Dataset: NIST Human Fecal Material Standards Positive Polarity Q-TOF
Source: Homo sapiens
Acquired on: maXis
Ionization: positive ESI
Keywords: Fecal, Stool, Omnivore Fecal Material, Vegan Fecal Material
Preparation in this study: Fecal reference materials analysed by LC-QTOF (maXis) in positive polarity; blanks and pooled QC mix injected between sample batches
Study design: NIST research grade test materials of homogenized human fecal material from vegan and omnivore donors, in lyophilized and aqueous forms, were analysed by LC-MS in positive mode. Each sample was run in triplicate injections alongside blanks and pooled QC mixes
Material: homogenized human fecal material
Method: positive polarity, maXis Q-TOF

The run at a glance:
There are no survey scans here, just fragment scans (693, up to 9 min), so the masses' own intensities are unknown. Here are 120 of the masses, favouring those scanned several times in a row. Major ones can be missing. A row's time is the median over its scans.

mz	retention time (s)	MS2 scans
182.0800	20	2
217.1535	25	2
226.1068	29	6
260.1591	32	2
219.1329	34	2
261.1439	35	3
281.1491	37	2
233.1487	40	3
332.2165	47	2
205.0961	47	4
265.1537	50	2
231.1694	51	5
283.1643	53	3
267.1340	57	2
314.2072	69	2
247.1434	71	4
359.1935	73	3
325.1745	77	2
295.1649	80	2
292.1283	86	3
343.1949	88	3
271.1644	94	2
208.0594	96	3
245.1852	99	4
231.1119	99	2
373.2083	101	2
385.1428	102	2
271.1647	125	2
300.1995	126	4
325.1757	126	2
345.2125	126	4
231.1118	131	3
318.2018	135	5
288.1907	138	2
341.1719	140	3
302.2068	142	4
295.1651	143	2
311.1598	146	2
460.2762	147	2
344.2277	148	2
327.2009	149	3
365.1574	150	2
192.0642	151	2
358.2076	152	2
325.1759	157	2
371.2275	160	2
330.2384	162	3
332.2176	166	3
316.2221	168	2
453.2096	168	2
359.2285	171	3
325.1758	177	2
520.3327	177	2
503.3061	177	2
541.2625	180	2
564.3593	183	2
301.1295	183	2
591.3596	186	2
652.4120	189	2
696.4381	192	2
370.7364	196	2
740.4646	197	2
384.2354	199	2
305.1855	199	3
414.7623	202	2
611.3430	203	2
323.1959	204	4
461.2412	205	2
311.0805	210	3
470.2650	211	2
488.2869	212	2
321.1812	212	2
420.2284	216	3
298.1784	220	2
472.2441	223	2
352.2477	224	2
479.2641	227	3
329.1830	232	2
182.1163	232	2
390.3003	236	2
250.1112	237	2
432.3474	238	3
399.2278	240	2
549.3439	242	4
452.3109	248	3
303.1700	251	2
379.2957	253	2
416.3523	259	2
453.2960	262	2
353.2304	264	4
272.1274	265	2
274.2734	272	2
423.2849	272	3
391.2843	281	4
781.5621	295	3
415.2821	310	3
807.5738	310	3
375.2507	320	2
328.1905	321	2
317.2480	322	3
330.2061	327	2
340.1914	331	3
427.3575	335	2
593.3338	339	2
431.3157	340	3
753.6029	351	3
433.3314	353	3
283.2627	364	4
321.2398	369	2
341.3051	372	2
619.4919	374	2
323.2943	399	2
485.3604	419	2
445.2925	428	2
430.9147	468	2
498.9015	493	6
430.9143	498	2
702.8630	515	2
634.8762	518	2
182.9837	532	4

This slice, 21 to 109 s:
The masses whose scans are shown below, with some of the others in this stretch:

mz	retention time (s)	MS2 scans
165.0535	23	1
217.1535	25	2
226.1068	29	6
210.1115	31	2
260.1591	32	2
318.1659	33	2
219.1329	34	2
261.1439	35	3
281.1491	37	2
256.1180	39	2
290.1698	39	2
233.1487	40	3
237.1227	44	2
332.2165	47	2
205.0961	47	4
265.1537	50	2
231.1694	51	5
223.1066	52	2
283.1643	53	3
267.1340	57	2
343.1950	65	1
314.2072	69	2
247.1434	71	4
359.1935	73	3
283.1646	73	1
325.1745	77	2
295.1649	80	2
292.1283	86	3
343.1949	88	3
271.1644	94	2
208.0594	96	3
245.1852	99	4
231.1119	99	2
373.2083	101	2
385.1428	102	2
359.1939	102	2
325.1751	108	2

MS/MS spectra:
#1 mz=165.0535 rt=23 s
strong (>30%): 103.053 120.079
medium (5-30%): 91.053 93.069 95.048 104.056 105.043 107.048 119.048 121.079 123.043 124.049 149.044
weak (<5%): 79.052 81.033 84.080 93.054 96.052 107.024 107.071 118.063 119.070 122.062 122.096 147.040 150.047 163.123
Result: Precursor loses C2H2O3 to 91.053. Fragments with one fitting formula: 103.053 C8H7+, 93.069 C7H9+, 91.053 C7H7+.

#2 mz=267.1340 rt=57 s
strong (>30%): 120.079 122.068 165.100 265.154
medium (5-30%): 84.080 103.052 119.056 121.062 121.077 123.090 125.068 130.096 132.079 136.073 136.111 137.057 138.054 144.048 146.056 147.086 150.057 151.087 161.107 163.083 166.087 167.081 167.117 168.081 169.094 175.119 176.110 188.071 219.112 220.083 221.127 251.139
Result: Tentative composition C13H19N2O4+.
Candidates for C13H18N2O4 [M+H]+, with the chance of each: 0.17 H-Thr-Phe-OH, CC(O)C(N)C(=O)NC(Cc1ccccc1)C(=O)O; 0.83 not listed
Peaks: 84.080: C5H10N+; 103.052: C8H7+; 120.079: C8H10N+; 123.090: C7H11N2+; 132.079: C9H10N+; 136.073: C8H10NO+; 136.111: C9H14N+; 137.057: C8H9O2+; 138.054: C7H8NO2+; 161.107: C10H13N2+; 165.100: C9H13N2O+; 167.081: C8H11N2O2+; 167.117: C9H15N2O+; 219.112: C12H15N2O2+; 221.127: C12H17N2O2+

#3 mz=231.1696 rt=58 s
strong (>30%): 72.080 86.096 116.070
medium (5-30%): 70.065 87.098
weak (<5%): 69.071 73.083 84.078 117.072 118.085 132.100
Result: Tentatively H-Ile-Val-OH, CCC(C)C(N)C(=O)NC(C(=O)O)C(C)C or a related isomer (C11H22N2O3, [M+H]+). Class: Carboxylic acids and derivatives.
Candidates for C11H22N2O3 [M+H]+, with the chance of each: 0.11 H-Ile-Val-OH, CCC(C)C(N)C(=O)NC(C(=O)O)C(C)C; 0.09 Leucylvaline, CC(C)CC(N)C(=O)NC(C(=O)O)C(C)C; 0.80 not listed
Peaks: 70.065: C4H8N+; 72.080: C4H10N+; 86.096: C5H12N+; 116.070: C5H10NO2+

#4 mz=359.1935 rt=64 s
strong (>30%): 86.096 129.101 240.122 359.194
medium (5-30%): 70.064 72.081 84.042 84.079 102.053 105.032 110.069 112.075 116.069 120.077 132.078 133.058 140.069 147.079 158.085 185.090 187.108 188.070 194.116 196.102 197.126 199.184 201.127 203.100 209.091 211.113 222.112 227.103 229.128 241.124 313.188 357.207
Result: Fragments with one fitting formula: 116.069 C5H10NO2+, 102.053 C4H8NO2+, 86.096 C5H12N+, 84.079 C5H10N+, 72.081 C4H10N+, 70.064 C4H8N+. Ranked ion formulas (unconfirmed): C20H27N2O4+ 0.30.

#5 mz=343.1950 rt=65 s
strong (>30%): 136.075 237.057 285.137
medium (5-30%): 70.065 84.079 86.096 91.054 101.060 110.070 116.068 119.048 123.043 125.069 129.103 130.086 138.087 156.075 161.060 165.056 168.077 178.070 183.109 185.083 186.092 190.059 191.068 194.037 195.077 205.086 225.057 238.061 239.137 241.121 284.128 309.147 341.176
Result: Fragments with one fitting formula: 130.086 C6H12NO2+, 116.068 C5H10NO2+, 101.060 C5H9O2+, 91.054 C7H7+, 86.096 C5H12N+, 84.079 C5H10N+, 70.065 C4H8N+.

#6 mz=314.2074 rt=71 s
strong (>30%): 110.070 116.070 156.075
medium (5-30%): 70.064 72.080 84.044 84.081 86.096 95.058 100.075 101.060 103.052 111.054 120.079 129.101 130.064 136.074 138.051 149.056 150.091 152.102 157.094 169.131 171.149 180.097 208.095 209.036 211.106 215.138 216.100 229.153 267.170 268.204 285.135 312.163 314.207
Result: Tentative composition C15H28N3O4+. A better scan would help confirm this.
Peaks: 70.064: C4H8N+; 72.080: C4H10N+; 84.044: C4H6NO+; 86.096: C5H12N+; 100.075: C5H10NO+; 103.052: C8H7+; 110.070: C5H8N3+; 111.054: C5H7N2O+; 116.070: C5H10NO2+; 120.079: C8H10N+; 129.101: C6H13N2O+; 130.064: C9H8N+; 136.074: C8H10NO+; 150.091: C9H12NO+; 152.102: C4H14N3O3+; 156.075: C6H10N3O2+; 169.131: C9H17N2O+; 180.097: C5H14N3O4+; 211.106: C10H15N2O3+; 215.138: C10H19N2O3+; 229.153: C11H21N2O3+; 267.170: C14H23N2O3+; 314.207: C15H28N3O4+ precursor

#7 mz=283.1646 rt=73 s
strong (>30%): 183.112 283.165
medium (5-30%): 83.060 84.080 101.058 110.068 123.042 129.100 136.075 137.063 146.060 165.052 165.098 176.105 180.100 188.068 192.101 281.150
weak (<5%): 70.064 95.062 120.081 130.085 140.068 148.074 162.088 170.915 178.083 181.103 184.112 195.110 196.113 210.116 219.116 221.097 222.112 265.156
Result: Tentative composition C14H23N2O4+.
Peaks: 70.064: C4H8N+; 83.060: C4H7N2+; 84.080: C5H10N+; 101.058: C5H9O2+; 120.081: C8H10N+; 123.042: C7H7O2+; 129.100: C6H13N2O+; 130.085: C6H12NO2+; 136.075: C8H10NO+; 140.068: C7H10NO2+; 148.074: C9H10NO+; 165.052: C9H9O3+; 176.105: C11H14NO+; 180.100: C10H14NO2+; 183.112: C9H15N2O2+; 188.068: C11H10NO2+; 192.101: C11H14NO2+; 195.110: C10H15N2O2+; 222.112: C12H16NO3+; 283.165: C14H23N2O4+ precursor

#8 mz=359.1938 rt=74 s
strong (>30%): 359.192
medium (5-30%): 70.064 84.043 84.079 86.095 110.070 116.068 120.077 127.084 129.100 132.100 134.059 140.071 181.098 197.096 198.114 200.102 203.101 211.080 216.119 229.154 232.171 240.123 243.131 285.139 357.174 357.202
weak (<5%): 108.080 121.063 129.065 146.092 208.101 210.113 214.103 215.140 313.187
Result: Precursor loses CH2O2 to 313.187. Fragments with one fitting formula: 108.080 C7H10N+, 86.095 C5H12N+, 84.079 C5H10N+, 84.043 C4H6NO+, 70.064 C4H8N+.

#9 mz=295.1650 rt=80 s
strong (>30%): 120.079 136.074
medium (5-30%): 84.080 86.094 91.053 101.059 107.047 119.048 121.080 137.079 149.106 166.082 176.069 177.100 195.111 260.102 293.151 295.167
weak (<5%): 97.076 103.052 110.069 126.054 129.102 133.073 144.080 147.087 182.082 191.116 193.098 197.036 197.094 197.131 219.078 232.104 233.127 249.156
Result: C15H23N2O4+; most likely C15H22N2O4 as [M+H]+. No structure assigned. Class: Carboxylic acids and derivatives.
Candidates for C15H22N2O4 [M+H]+, with the chance of each: 0.26 H-Tyr-Ile-OH, CCC(C)C(NC(=O)C(N)Cc1ccc(O)cc1)C(=O)O; 0.08 H-Tyr-Leu-OH, CC(C)CC(NC(=O)C(N)Cc1ccc(O)cc1)C(=O)O; 0.07 H-Leu-Tyr-OH, CC(C)CC(N)C(=O)NC(Cc1ccc(O)cc1)C(=O)O; 0.04 Ile-Tyr, CCC(C)C(N)C(=O)NC(Cc1ccc(O)cc1)C(=O)O; 0.55 not listed
Peaks: 84.080: C5H10N+; 86.094: C5H12N+; 91.053: C7H7+; 101.059: C5H9O2+; 107.047: C7H7O+; 119.048: C8H7O+; 120.079: C8H10N+; 129.102: C6H13N2O+; 136.074: C8H10NO+; 144.080: C10H10N+; 149.106: C9H13N2+; 176.069: C10H10NO2+; 177.100: C10H13N2O+; 191.116: C11H15N2O+; 195.111: C10H15N2O2+

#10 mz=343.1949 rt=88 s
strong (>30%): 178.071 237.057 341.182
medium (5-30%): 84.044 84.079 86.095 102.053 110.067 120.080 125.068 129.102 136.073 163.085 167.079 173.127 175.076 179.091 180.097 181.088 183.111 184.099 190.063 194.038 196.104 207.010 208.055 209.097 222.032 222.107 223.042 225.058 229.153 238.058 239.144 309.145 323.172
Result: Fragments with one fitting formula: 129.102 C6H13N2O+, 120.080 C8H10N+, 86.095 C5H12N+, 84.079 C5H10N+, 84.044 C4H6NO+.

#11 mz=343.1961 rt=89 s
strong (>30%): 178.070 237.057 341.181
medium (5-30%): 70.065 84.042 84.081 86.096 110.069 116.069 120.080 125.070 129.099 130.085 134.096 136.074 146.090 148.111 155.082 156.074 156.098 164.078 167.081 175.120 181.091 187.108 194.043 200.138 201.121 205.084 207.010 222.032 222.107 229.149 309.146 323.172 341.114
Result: Tentative composition C15H27N4O5+. A better scan would help confirm this.

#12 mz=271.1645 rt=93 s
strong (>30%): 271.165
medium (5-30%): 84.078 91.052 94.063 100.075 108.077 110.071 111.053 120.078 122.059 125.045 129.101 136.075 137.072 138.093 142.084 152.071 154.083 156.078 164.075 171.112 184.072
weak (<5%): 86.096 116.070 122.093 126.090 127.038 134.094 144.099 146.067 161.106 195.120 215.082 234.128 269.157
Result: Fragments with one fitting formula: 116.070 C5H10NO2+, 86.096 C5H12N+. Ranked ion formulas (unconfirmed): C13H23N2O4+ 0.28.

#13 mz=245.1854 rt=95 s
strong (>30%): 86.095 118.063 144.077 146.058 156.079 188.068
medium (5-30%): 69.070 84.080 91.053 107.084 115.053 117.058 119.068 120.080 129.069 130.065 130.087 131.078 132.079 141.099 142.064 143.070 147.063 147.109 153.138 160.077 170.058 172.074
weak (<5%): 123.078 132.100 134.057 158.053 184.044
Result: Ion formula C12H25N2O3+; adduct and structure open. A better scan would help confirm this.

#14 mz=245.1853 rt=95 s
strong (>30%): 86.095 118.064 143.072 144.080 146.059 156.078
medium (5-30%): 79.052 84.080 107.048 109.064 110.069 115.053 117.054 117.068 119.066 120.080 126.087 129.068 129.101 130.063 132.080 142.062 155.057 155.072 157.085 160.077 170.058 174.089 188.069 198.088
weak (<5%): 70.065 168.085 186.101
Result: Ion formula C12H25N2O3+; adduct and structure open. A better scan would help confirm this.

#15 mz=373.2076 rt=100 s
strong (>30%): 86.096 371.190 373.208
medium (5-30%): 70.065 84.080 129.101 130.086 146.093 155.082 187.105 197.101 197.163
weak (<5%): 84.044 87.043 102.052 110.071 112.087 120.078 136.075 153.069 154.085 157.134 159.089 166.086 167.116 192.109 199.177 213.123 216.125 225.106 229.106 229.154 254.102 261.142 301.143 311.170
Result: Tentative composition C16H29N4O6+. A better scan would help confirm this.
Peaks: 70.065: C4H8N+; 84.044: C4H6NO+; 84.080: C5H10N+; 86.096: C5H12N+; 87.043: C4H7O2+; 129.101: C6H13N2O+; 130.086: C6H12NO2+; 136.075: C8H10NO+; 153.069: C12H9+; 154.085: C8H12NO2+; 166.086: C9H12NO2+; 167.116: C9H15N2O+; 187.105: C8H15N2O3+; 197.163: C11H21N2O+; 199.177: C11H23N2O+; 213.123: C10H17N2O3+; 225.106: C7H17N2O6+; 229.106: C11H17O5+; 229.154: C11H21N2O3+; 261.142: C11H21N2O5+; 311.170: C14H23N4O4+; 373.208: C16H29N4O6+ precursor

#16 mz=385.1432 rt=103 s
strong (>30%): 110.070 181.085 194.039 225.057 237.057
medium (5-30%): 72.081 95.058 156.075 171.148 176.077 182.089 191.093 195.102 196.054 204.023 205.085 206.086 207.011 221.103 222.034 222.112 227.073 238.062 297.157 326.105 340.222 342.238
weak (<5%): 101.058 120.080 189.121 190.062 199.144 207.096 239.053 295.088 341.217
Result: Tentative composition C17H25N2O6S+.
Peaks: 72.081: C4H10N+; 95.058: C5H7N2+; 120.080: C8H10N+; 171.148: C9H19N2O+; 181.085: C10H13O3+; 189.121: C8H17N2O3+; 190.062: C14H8N+; 195.102: C8H19O3S+; 205.085: C12H13O3+; 207.096: C7H15N2O5+; 222.034: C14H8NS+; 222.112: C9H20NO3S+; 225.057: C11H13O3S+; 237.057: C12H13O3S+; 239.053: C11H11O6+

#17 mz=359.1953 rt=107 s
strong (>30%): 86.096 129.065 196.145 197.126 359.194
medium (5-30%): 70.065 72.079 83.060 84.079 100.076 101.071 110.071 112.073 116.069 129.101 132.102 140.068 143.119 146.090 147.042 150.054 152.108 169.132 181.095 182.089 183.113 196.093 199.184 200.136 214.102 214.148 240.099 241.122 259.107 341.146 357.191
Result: Fragments with one fitting formula: 146.090 C5H12N3O2+, 132.102 C6H14NO2+, 116.069 C5H10NO2+, 101.071 C4H9N2O+, 100.076 C5H10NO+, 86.096 C5H12N+, 83.060 C4H7N2+, 70.065 C4H8N+.

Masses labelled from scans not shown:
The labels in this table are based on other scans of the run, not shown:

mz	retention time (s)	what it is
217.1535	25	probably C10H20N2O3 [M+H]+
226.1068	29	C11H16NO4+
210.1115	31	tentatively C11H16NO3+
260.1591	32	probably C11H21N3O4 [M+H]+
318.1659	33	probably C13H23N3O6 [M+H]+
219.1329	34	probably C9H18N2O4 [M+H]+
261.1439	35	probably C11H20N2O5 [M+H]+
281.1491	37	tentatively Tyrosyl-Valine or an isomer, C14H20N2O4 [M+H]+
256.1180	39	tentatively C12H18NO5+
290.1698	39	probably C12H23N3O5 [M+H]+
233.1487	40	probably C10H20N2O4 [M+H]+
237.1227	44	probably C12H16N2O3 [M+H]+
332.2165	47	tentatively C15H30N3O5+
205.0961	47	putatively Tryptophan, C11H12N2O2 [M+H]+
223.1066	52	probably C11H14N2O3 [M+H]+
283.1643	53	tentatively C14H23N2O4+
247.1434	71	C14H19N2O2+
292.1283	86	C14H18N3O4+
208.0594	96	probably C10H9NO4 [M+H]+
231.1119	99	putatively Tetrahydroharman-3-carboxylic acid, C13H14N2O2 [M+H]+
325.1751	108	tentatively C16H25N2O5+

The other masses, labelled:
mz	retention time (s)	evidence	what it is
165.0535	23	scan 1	not assigned
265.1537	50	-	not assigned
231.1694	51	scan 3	tentatively H-Ile-Val-OH or an isomer, C11H22N2O3 [M+H]+
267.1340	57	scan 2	tentatively C13H19N2O4+
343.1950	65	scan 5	not assigned
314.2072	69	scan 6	tentatively C15H28N3O4+
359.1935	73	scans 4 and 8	not assigned
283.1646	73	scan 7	tentatively C14H23N2O4+
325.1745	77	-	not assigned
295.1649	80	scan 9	probably C15H22N2O4 [M+H]+
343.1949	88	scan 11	tentatively C15H27N4O5+
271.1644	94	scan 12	not assigned
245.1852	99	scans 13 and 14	probably C12H25N2O3+
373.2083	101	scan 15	tentatively C16H29N4O6+
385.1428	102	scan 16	tentatively C17H25N2O6S+
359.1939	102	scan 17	not assigned